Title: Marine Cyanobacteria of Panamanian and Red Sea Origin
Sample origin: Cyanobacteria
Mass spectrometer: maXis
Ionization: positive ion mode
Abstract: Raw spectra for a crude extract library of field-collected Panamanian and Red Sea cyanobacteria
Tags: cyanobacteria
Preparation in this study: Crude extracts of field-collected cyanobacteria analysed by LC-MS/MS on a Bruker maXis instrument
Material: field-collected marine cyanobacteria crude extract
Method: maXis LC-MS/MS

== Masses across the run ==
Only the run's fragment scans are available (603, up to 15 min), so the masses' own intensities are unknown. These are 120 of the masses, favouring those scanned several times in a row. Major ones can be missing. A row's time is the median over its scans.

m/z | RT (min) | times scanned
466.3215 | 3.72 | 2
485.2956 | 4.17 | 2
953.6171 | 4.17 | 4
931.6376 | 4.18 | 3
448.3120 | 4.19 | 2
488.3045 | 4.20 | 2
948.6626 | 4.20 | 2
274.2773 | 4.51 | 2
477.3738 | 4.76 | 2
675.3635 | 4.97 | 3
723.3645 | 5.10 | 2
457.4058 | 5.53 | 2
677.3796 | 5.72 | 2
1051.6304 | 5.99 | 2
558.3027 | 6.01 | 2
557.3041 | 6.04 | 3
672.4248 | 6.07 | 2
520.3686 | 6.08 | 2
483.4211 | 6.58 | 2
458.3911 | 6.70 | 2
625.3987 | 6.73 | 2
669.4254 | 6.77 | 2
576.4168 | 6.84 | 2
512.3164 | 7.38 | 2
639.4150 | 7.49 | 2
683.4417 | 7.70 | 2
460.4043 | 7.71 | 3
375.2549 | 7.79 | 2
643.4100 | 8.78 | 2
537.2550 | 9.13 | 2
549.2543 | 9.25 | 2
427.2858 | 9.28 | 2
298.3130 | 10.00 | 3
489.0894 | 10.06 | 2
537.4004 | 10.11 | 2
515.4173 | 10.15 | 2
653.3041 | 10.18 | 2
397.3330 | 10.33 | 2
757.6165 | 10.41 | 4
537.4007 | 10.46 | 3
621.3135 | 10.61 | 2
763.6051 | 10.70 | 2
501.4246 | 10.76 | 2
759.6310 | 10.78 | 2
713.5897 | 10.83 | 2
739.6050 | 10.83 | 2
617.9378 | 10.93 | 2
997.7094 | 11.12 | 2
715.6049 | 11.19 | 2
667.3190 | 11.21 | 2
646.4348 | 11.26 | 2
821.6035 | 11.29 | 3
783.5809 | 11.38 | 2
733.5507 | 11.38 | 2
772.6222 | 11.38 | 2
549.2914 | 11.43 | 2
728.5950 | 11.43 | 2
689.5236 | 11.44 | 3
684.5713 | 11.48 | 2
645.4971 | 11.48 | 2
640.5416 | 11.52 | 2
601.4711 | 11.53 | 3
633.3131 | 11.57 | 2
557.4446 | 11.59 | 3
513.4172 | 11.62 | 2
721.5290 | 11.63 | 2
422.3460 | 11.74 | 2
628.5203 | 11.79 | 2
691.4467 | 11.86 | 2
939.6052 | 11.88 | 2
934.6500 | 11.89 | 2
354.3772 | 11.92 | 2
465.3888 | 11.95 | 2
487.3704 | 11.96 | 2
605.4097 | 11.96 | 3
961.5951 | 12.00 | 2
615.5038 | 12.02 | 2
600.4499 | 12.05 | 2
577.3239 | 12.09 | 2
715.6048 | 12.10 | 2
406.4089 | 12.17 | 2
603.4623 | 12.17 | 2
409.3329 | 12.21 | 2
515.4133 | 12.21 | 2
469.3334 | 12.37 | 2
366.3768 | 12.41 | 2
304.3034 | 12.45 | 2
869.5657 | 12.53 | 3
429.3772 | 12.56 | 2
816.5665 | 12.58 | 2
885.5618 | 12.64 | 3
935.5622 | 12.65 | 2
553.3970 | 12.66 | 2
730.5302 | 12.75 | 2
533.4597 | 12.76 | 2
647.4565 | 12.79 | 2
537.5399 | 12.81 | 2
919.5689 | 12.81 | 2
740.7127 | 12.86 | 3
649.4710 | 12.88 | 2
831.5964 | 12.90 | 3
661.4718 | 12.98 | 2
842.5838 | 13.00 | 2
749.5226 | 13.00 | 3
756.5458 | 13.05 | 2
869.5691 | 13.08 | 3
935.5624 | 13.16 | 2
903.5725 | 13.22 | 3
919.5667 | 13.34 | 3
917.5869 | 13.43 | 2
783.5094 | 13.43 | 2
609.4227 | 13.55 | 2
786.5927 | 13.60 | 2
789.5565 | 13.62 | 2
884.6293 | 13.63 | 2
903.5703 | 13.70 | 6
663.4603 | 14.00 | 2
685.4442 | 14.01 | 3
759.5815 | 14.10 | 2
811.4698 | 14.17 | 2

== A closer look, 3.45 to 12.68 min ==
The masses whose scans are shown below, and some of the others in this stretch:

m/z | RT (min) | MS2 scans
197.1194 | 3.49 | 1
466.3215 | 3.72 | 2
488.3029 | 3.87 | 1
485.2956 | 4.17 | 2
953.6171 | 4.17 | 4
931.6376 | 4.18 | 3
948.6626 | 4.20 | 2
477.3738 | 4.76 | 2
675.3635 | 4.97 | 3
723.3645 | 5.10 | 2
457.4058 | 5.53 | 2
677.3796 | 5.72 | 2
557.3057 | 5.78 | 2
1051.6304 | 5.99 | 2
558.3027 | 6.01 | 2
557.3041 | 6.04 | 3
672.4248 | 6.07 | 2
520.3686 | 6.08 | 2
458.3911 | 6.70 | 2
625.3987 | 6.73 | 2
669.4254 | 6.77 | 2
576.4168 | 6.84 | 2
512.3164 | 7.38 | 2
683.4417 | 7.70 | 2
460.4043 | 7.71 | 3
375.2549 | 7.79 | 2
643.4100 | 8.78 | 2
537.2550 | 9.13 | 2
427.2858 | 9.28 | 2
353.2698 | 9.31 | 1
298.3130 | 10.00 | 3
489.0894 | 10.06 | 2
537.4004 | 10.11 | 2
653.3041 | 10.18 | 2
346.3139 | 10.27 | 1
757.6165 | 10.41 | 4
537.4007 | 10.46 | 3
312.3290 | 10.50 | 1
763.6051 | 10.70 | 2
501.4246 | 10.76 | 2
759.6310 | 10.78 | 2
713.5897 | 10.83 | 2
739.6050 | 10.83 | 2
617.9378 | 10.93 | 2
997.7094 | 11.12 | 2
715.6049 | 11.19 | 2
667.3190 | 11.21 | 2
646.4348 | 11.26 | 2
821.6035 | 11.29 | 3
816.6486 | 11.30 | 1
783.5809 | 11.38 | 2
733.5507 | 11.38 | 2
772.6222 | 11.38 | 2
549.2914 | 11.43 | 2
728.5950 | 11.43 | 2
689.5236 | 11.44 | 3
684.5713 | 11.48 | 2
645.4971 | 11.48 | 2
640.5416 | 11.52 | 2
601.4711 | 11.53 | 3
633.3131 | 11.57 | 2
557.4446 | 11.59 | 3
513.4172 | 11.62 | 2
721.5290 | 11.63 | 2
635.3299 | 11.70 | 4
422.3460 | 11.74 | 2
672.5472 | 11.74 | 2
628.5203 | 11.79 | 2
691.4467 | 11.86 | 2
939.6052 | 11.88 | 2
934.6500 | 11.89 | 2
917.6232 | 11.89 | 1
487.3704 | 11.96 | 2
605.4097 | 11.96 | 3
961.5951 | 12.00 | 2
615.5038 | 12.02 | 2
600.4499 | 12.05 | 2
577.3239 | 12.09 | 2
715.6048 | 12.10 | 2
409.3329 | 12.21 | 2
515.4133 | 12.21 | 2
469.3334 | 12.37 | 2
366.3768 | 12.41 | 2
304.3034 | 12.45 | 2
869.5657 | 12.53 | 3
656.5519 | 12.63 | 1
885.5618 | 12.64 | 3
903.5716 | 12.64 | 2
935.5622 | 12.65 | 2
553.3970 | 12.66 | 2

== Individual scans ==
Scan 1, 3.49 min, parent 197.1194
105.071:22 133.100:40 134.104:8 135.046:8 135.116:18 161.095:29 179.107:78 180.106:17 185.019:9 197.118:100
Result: Tentatively Loliolide, CC1(C)CC(O)CC2(C)OC(=O)C=C12 (C11H16O3, [M+H]+). This scan alone may not settle the call.
Peak formulas, by exact mass: m/z 105.071 C8H9+ (loss of C3H8O3) | m/z 133.100 C10H13+ (loss of CH2O2 + H2O) | m/z 135.116 C10H15+ (loss of CH2O3) | m/z 161.095 C11H13O+ (loss of 2 H2O) | m/z 179.107 C11H15O2+ (loss of H2O) | m/z 197.118 C11H17O3+ (precursor)
Structure candidates for C11H16O3 [M+H]+, most likely first: Loliolide, CC1(C)CC(O)CC2(C)OC(=O)C=C12, p=0.56 | other, p=0.44

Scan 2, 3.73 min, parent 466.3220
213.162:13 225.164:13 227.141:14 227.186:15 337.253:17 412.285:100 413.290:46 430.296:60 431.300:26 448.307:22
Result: Likely glycocholic acid, CC(CCC(=O)NCC(=O)O)C1CCC2C3C(O)CC4CC(O)CCC4(C)C3CC(O)C12C (C26H43NO6, [M+H]+). Likely class: Steroids and steroid derivatives.
Peak formulas, by exact mass: m/z 213.162 C16H21+ | m/z 225.164 C17H21+ | m/z 227.141 C16H19O+ | m/z 337.253 C24H33O+ | m/z 412.285 C26H38NO3+ (loss of 3 H2O) | m/z 430.296 C26H40NO4+ (loss of 2 H2O) | m/z 448.307 C26H42NO5+ (loss of H2O)
Structure candidates for C26H43NO6 [M+H]+, most likely first: glycocholic acid, CC(CCC(=O)NCC(=O)O)C1CCC2C3C(O)CC4CC(O)CCC4(C)C3CC(O)C12C, p=0.87 | other, p=0.13

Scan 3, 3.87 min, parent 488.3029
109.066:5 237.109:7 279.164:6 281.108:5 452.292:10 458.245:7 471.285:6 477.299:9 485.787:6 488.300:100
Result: Best ion formula, uncertain: C26H43NNaO6+. This scan alone may not settle the call.

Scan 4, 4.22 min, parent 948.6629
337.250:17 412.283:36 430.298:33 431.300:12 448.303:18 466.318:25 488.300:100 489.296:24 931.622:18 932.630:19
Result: [2M+NH4]+ of C26H43NO6; a weak lead is glycocholic acid, CC(CCC(=O)NCC(=O)O)C1CCC2C3C(O)CC4CC(O)CCC4(C)C3CC(O)C12C or something close to it. This ion alone may not settle the call.
Peak formulas, by exact mass: m/z 931.622 C52H87N2O12+ (loss of NH3) | m/z 932.630 C51H86N3O12+ (loss of CH4)

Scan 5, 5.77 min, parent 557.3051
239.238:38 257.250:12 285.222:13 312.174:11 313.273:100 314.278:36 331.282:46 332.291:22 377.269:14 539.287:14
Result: Ion C25H49O11S+, likely [M+H]+ of C25H48O11S; structure open. Likely class: Glycerolipids. This scan alone may not settle the call.
Peak formulas, by exact mass: m/z 239.238 C16H31O+ | m/z 257.250 C16H33O2+ | m/z 313.273 C19H37O3+ | m/z 331.282 C19H39O4+ | m/z 539.287 C25H47O10S+ (loss of H2O)

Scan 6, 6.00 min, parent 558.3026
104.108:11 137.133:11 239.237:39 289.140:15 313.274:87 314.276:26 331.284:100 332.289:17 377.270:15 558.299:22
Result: Best ion formula, uncertain: C25H49O11S+. The selected precursor is its M+1 isotope peak.

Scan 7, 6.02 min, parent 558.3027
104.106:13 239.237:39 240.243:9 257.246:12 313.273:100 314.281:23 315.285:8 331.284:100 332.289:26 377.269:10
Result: Best ion formula, uncertain: C25H49O11S+. The selected precursor is its M+1 isotope peak.

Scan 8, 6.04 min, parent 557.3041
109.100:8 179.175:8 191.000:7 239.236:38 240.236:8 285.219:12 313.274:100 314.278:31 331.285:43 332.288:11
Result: Ion C25H49O11S+, likely [M+H]+ of C25H48O11S; structure open. Likely class: Glycerolipids. This scan alone may not settle the call.
Peak formulas, by exact mass: m/z 109.100 C8H13+ | m/z 191.000 C6H7O5S+ | m/z 239.236 C16H31O+ | m/z 285.219 C20H29O+ | m/z 313.274 C19H37O3+ | m/z 331.285 C19H39O4+

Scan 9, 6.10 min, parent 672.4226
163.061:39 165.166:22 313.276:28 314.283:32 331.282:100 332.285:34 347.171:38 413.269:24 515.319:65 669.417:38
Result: Best ion formula, uncertain: C31H62NO14+.

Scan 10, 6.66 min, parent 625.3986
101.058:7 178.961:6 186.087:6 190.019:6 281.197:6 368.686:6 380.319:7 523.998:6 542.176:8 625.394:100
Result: Best ion formula, uncertain: C32H58NaO10+. This ion alone may not settle the call.

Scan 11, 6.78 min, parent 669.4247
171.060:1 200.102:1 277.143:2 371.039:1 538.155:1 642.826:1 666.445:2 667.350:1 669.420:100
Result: Best ion formula, uncertain: C34H62NaO11+. This ion alone may not settle the call.

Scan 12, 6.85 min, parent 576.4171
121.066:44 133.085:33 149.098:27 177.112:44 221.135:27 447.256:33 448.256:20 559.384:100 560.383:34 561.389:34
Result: Best ion formula, uncertain: C30H58NO9+. This scan alone may not settle the call.
Peak formulas, by exact mass: m/z 121.066 C8H9O+ | m/z 133.085 C6H13O3+ | m/z 149.098 C10H13O+ | m/z 177.112 C8H17O4+ | m/z 221.135 C17H17+ | m/z 447.256 C22H39O9+ | m/z 448.256 C21H38NO9+ | m/z 559.384 C30H55O9+ (loss of NH3) | m/z 560.383 C29H54NO9+ (loss of CH4)

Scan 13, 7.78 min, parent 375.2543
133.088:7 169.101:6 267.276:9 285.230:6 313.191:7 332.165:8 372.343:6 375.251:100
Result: Best ion formula, uncertain: C21H36NaO4+. This ion alone may not settle the call.

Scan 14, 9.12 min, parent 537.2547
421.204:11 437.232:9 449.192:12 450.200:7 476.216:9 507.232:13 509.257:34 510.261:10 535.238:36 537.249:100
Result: Best ion formula, uncertain: C32H33N4O4+. This scan alone may not settle the call.
Peak formulas, by exact mass: m/z 421.204 C27H25N4O+ | m/z 437.232 C28H29N4O+ | m/z 509.257 C31H33N4O3+ (loss of CO) | m/z 537.249 C32H33N4O4+ (precursor)

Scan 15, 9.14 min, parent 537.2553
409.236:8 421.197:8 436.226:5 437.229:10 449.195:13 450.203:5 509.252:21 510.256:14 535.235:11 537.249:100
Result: Best ion formula, uncertain: C32H33N4O4+. This scan alone may not settle the call.
Peak formulas, by exact mass: m/z 449.195 C28H25N4O2+ (loss of C4H8O2) | m/z 450.203 C30H28NO3+ (loss of C2H5N3O) | m/z 509.252 C31H33N4O3+ (loss of CO) | m/z 537.249 C32H33N4O4+ (precursor)

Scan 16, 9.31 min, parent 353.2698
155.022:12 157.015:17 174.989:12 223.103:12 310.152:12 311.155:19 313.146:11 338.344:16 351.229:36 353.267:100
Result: The ion is C19H38NaO4+. This ion alone may not settle the call. Some main peaks are unassigned, so the spectrum may be mixed.

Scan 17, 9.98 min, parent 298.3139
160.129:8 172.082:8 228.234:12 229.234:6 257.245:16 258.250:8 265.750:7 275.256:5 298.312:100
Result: The ion is C19H40NO+. This scan alone may not settle the call.

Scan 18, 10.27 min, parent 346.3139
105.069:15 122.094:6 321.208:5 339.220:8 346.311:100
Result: Best ion formula, uncertain: C23H40NO+.

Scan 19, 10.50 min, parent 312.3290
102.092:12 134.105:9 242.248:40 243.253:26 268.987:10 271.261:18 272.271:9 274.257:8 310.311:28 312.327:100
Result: Ion C20H42NO+, likely [M+H]+ of C20H41NO; structure open.

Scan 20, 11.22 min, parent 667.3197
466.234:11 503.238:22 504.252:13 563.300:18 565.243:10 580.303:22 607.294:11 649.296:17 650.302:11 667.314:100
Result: Best ion formula, uncertain: C38H43N4O7+.
Peak formulas, by exact mass: m/z 565.243 C33H33N4O5+ | m/z 607.294 C36H39N4O5+ (loss of C2H4O2) | m/z 649.296 C38H41N4O6+ (loss of H2O) | m/z 667.314 C38H43N4O7+ (precursor)

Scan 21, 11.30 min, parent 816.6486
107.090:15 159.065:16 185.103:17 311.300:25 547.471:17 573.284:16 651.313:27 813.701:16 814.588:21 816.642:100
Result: Best ion formula, uncertain: C46H91NO8P+.

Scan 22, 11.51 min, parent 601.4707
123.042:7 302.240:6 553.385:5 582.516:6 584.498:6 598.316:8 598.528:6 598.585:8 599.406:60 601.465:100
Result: Best ion formula, uncertain: C32H66NaO8+. This ion alone may not settle the call.

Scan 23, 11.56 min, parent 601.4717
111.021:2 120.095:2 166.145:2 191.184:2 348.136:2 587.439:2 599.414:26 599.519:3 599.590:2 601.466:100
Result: Best ion formula, uncertain: C32H66NaO8+. This ion alone may not settle the call.

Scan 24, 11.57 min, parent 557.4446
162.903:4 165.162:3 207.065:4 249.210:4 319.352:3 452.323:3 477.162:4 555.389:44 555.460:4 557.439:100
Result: Best ion formula, uncertain: C30H62NaO7+. This ion alone may not settle the call.

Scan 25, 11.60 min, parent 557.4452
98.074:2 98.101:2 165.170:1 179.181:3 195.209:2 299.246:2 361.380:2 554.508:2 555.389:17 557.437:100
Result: Best ion formula, uncertain: C30H62NaO7+. This ion alone may not settle the call.

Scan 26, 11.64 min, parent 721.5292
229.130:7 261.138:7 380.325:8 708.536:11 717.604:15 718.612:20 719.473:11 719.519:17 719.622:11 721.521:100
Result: Best ion formula, uncertain: C40H74NaO9+. This ion alone may not settle the call.

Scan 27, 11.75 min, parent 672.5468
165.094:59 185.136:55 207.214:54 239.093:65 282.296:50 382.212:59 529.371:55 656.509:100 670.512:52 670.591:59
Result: Best ion formula, uncertain: C38H74NO8+. This scan alone may not settle the call.

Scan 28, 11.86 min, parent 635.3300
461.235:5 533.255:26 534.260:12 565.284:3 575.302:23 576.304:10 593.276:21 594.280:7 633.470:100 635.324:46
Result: Best ion formula, uncertain: C38H43N4O5+. This scan alone may not settle the call.

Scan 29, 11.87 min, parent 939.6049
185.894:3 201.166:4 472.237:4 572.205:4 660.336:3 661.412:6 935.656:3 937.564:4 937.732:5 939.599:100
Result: Best ion formula, uncertain: C56H84NaO10+. This scan alone may not settle the call.

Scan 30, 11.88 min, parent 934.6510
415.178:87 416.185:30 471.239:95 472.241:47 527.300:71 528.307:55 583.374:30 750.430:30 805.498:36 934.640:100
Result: Best ion formula, uncertain: C56H88NO10+. This ion alone may not settle the call.
Peak formulas, by exact mass: m/z 416.185 C26H26NO4+ | m/z 471.239 C27H35O7+ | m/z 527.300 C31H43O7+ | m/z 528.307 C34H42NO4+ | m/z 583.374 C39H51O4+ | m/z 805.498 C48H69O10+ | m/z 934.640 C56H88NO10+ (precursor)

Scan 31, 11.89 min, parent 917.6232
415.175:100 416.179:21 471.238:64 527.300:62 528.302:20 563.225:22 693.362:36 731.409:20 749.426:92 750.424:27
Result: Tentatively CC(C)(C)c1cc(CCC(=O)OCC(CO)(COC(=O)CCc2cc(C(C)(C)C)c(O)c(C(C)(C)C)c2)COC(=O)CCc2cc(C(C)(C)C)c(O)c(C(C)(C)C)c2)cc(C(C)(C)C)c1O (C56H84O10, [M+H]+).
Peak formulas, by exact mass: m/z 415.175 C23H27O7+ | m/z 527.300 C31H43O7+ | m/z 563.225 C32H35O9+ | m/z 693.362 C40H53O10+ | m/z 731.409 C44H59O9+ | m/z 749.426 C44H61O10+
Structure candidates for C56H84O10 [M+H]+, most likely first: CC(C)(C)c1cc(CCC(=O)OCC(CO)(COC(=O)CCc2cc(C(C)(C)C)c(O)c(C(C)(C)C)c2)COC(=O)CCc2cc(C(C)(C)C)c(O)c(C(C)(C)C)c2)cc(C(C)(C)C)c1O, p=0.65 | other, p=0.35

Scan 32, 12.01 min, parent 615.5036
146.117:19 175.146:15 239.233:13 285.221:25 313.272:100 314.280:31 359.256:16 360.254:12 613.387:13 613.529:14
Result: Best ion formula, uncertain: C39H67O5+.
Peak formulas, by exact mass: m/z 285.221 C20H29O+ | m/z 313.272 C19H37O3+ | m/z 359.256 C23H35O3+

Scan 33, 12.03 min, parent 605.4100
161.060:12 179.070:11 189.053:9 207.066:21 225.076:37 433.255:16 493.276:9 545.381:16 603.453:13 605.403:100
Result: Best ion formula, uncertain: C33H58NaO8+.
Peak formulas, by exact mass: m/z 161.060 C10H9O2+ | m/z 179.070 C10H11O3+ | m/z 207.066 C11H11O4+ | m/z 225.076 C11H13O5+ | m/z 433.255 C23H38NaO6+ | m/z 493.276 C25H42NaO8+ | m/z 545.381 C31H54NaO6+ (loss of C2H4O2) | m/z 605.403 C33H58NaO8+ (precursor)

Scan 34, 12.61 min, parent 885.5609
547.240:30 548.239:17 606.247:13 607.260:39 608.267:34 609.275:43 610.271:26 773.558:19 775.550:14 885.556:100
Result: Best ion formula, uncertain: C55H73N4O6+. This ion alone may not settle the call.
Peak formulas, by exact mass: m/z 547.240 C33H31N4O4+ | m/z 548.239 C35H34NO5+ | m/z 607.260 C35H35N4O6+ | m/z 609.275 C35H37N4O6+ | m/z 885.556 C55H73N4O6+ (precursor)

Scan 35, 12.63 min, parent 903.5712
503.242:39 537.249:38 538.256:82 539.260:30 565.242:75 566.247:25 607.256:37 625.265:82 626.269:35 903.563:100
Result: [M+H]+ of C55H74N4O7; a weak lead is C=Cc1c(C)c2cc3nc(c4c5nc(cc6[nH]c(cc1[nH]2)c(C)c6CC)C(C)=C5C(=O)OC4(O)C(=O)OC)C(CCC(=O)OCC=C(C)CCCC(C)CCCC(C)CCCC(C)C)C3C or something close to it.
Peak formulas, by exact mass: m/z 537.249 C32H33N4O4+ | m/z 565.242 C33H33N4O5+ | m/z 607.256 C35H35N4O6+ | m/z 625.265 C35H37N4O7+ | m/z 903.563 C55H75N4O7+ (precursor)

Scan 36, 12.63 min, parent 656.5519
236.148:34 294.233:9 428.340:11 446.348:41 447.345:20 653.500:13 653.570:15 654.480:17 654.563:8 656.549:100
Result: Best ion formula, uncertain: C38H74NO7+.

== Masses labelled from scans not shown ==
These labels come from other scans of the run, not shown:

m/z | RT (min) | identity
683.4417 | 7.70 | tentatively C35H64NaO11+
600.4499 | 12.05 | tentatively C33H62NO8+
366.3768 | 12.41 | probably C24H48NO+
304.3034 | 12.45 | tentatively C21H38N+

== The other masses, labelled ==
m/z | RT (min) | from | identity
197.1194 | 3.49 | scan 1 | tentatively Loliolide, C11H16O3 [M+H]+
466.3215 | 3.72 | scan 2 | likely glycocholic acid, C26H43NO6 [M+H]+
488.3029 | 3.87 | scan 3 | tentatively C26H43NNaO6+
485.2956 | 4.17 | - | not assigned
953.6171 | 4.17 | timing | probably [2M+Na]+ of the molecule that gives 948.6626 (tentatively glycocholic acid or an isomer)
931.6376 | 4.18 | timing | probably [2M+H]+ of the molecule that gives 948.6626 (tentatively glycocholic acid or an isomer)
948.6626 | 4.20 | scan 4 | tentatively glycocholic acid or an isomer, C26H43NO6 [2M+NH4]+
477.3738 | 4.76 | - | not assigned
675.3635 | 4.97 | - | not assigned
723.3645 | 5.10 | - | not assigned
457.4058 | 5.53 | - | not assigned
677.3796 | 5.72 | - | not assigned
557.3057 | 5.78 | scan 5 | probably C25H48O11S [M+H]+
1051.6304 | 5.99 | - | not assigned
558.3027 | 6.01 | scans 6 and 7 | perhaps an isotope peak of C25H49O11S+
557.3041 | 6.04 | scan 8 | probably C25H48O11S [M+H]+
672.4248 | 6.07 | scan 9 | tentatively C31H62NO14+
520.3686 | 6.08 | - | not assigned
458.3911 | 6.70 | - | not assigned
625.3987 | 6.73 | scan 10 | tentatively C32H58NaO10+
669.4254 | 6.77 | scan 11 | tentatively C34H62NaO11+
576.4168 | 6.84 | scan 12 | tentatively C30H58NO9+
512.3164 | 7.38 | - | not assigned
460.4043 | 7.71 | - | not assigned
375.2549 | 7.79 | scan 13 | tentatively C21H36NaO4+
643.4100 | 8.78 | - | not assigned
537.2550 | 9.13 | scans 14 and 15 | tentatively C32H33N4O4+
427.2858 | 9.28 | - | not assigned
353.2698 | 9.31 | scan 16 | probably C19H38NaO4+ (the spectrum may be mixed)
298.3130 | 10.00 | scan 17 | probably C19H40NO+
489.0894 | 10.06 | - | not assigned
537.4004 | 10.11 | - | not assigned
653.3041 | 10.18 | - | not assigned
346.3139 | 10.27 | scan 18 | tentatively C23H40NO+
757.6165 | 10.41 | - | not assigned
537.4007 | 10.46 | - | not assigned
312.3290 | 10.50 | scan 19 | probably C20H41NO [M+H]+
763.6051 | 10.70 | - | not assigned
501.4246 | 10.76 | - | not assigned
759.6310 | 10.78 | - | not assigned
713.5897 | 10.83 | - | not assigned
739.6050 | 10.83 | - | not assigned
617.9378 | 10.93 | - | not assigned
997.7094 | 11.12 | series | probably an ethoxylated polymer, in a series with steps of C2H4O
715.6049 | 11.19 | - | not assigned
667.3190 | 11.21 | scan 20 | tentatively C38H43N4O7+
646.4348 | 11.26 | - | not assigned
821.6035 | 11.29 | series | probably an ethoxylated polymer, in a series with steps of C2H4O
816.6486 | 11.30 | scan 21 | tentatively C46H91NO8P+, in a PEG-type series, so probably a contaminant
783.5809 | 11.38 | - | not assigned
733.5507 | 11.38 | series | probably an ethoxylated polymer, in a series with steps of C2H4O
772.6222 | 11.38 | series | probably an ethoxylated polymer, in a series with steps of C2H4O
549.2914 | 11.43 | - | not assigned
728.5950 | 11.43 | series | probably an ethoxylated polymer, in a series with steps of C2H4O
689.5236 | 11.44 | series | probably an ethoxylated polymer, in a series with steps of C2H4O
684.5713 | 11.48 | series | probably an ethoxylated polymer, in a series with steps of C2H4O
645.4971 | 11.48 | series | probably an ethoxylated polymer, in a series with steps of C2H4O
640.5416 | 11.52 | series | probably an ethoxylated polymer, in a series with steps of C2H4O
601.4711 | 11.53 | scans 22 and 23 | tentatively C32H66NaO8+, in a PEG-type series, so probably a contaminant
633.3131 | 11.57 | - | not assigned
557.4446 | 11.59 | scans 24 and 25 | tentatively C30H62NaO7+, in a PEG-type series, so probably a contaminant
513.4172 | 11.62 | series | probably an ethoxylated polymer, in a series with steps of C2H4O
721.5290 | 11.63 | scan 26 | tentatively C40H74NaO9+
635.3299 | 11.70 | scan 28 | tentatively C38H43N4O5+
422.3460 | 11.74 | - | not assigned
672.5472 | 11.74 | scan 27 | tentatively C38H74NO8+
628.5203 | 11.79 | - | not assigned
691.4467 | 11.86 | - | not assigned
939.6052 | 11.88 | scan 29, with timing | probably [M+Na]+ of the molecule that gives 917.6232 (C56H84O10), usually a lab contaminant
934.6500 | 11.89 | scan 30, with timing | probably [M+NH4]+ of the molecule that gives 917.6232 (C56H84O10), usually a lab contaminant
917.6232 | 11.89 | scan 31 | tentatively CC(C)(C)c1cc(CCC(=O)OCC(CO)(COC(=O)CCc2cc(C(C)(C)C)c(O)c(C(C)(C)C)c2)COC(=O)CCc2cc(C(C)(C)C)c(O)c(C(C)(C)C)c2)cc(C(C)(C)C)c1O, C56H84O10 [M+H]+, usually a lab contaminant
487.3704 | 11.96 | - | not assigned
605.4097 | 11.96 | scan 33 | tentatively C33H58NaO8+
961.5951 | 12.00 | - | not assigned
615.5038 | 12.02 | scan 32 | tentatively C39H67O5+
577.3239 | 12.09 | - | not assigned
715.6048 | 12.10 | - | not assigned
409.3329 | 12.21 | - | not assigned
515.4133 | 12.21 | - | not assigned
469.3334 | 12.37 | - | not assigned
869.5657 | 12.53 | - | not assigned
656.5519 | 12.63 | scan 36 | tentatively C38H74NO7+
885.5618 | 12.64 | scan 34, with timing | probably [M+H-H2O]+ of the molecule that gives 903.5716 (C55H74N4O7)
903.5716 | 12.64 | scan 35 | tentatively C=Cc1c(C)c2cc3nc(c4c5nc(cc6[nH]c(cc1[nH]2)c(C)c6CC)C(C)=C5C(=O)OC4(O)C(=O)OC)C(CCC(=O)OCC=C(C)CCCC(C)CCCC(C)CCCC(C)C)C3C or an isomer, C55H74N4O7 [M+H]+
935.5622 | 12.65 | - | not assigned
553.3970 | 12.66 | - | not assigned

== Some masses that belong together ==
- At 4.20 min, 3 masses probably come from one molecule, tentatively glycocholic acid or an isomer (C26H43NO6): 948.6626 [2M+NH4]+, 931.6376 [2M+H]+ and 953.6171 [2M+Na]+.
- At 11.89 min, 3 masses probably come from one molecule, tentatively CC(C)(C)c1cc(CCC(=O)OCC(CO)(COC(=O)CCc2cc(C(C)(C)C)c(O)c(C(C)(C)C)c2)COC(=O)CCc2cc(C(C)(C)C)c(O)c(C(C)(C)C)c2)cc(C(C)(C)C)c1O (C56H84O10), usually a lab contaminant: 917.6232 [M+H]+, 939.6052 [M+Na]+ and 934.6500 [M+NH4]+.
- At 12.64 min, 2 masses probably come from one molecule, tentatively C=Cc1c(C)c2cc3nc(c4c5nc(cc6[nH]c(cc1[nH]2)c(C)c6CC)C(C)=C5C(=O)OC4(O)C(=O)OC)C(CCC(=O)OCC=C(C)CCCC(C)CCCC(C)CCCC(C)C)C3C or an isomer (C55H74N4O7): 903.5716 [M+H]+ and 885.5618 [M+H-H2O]+.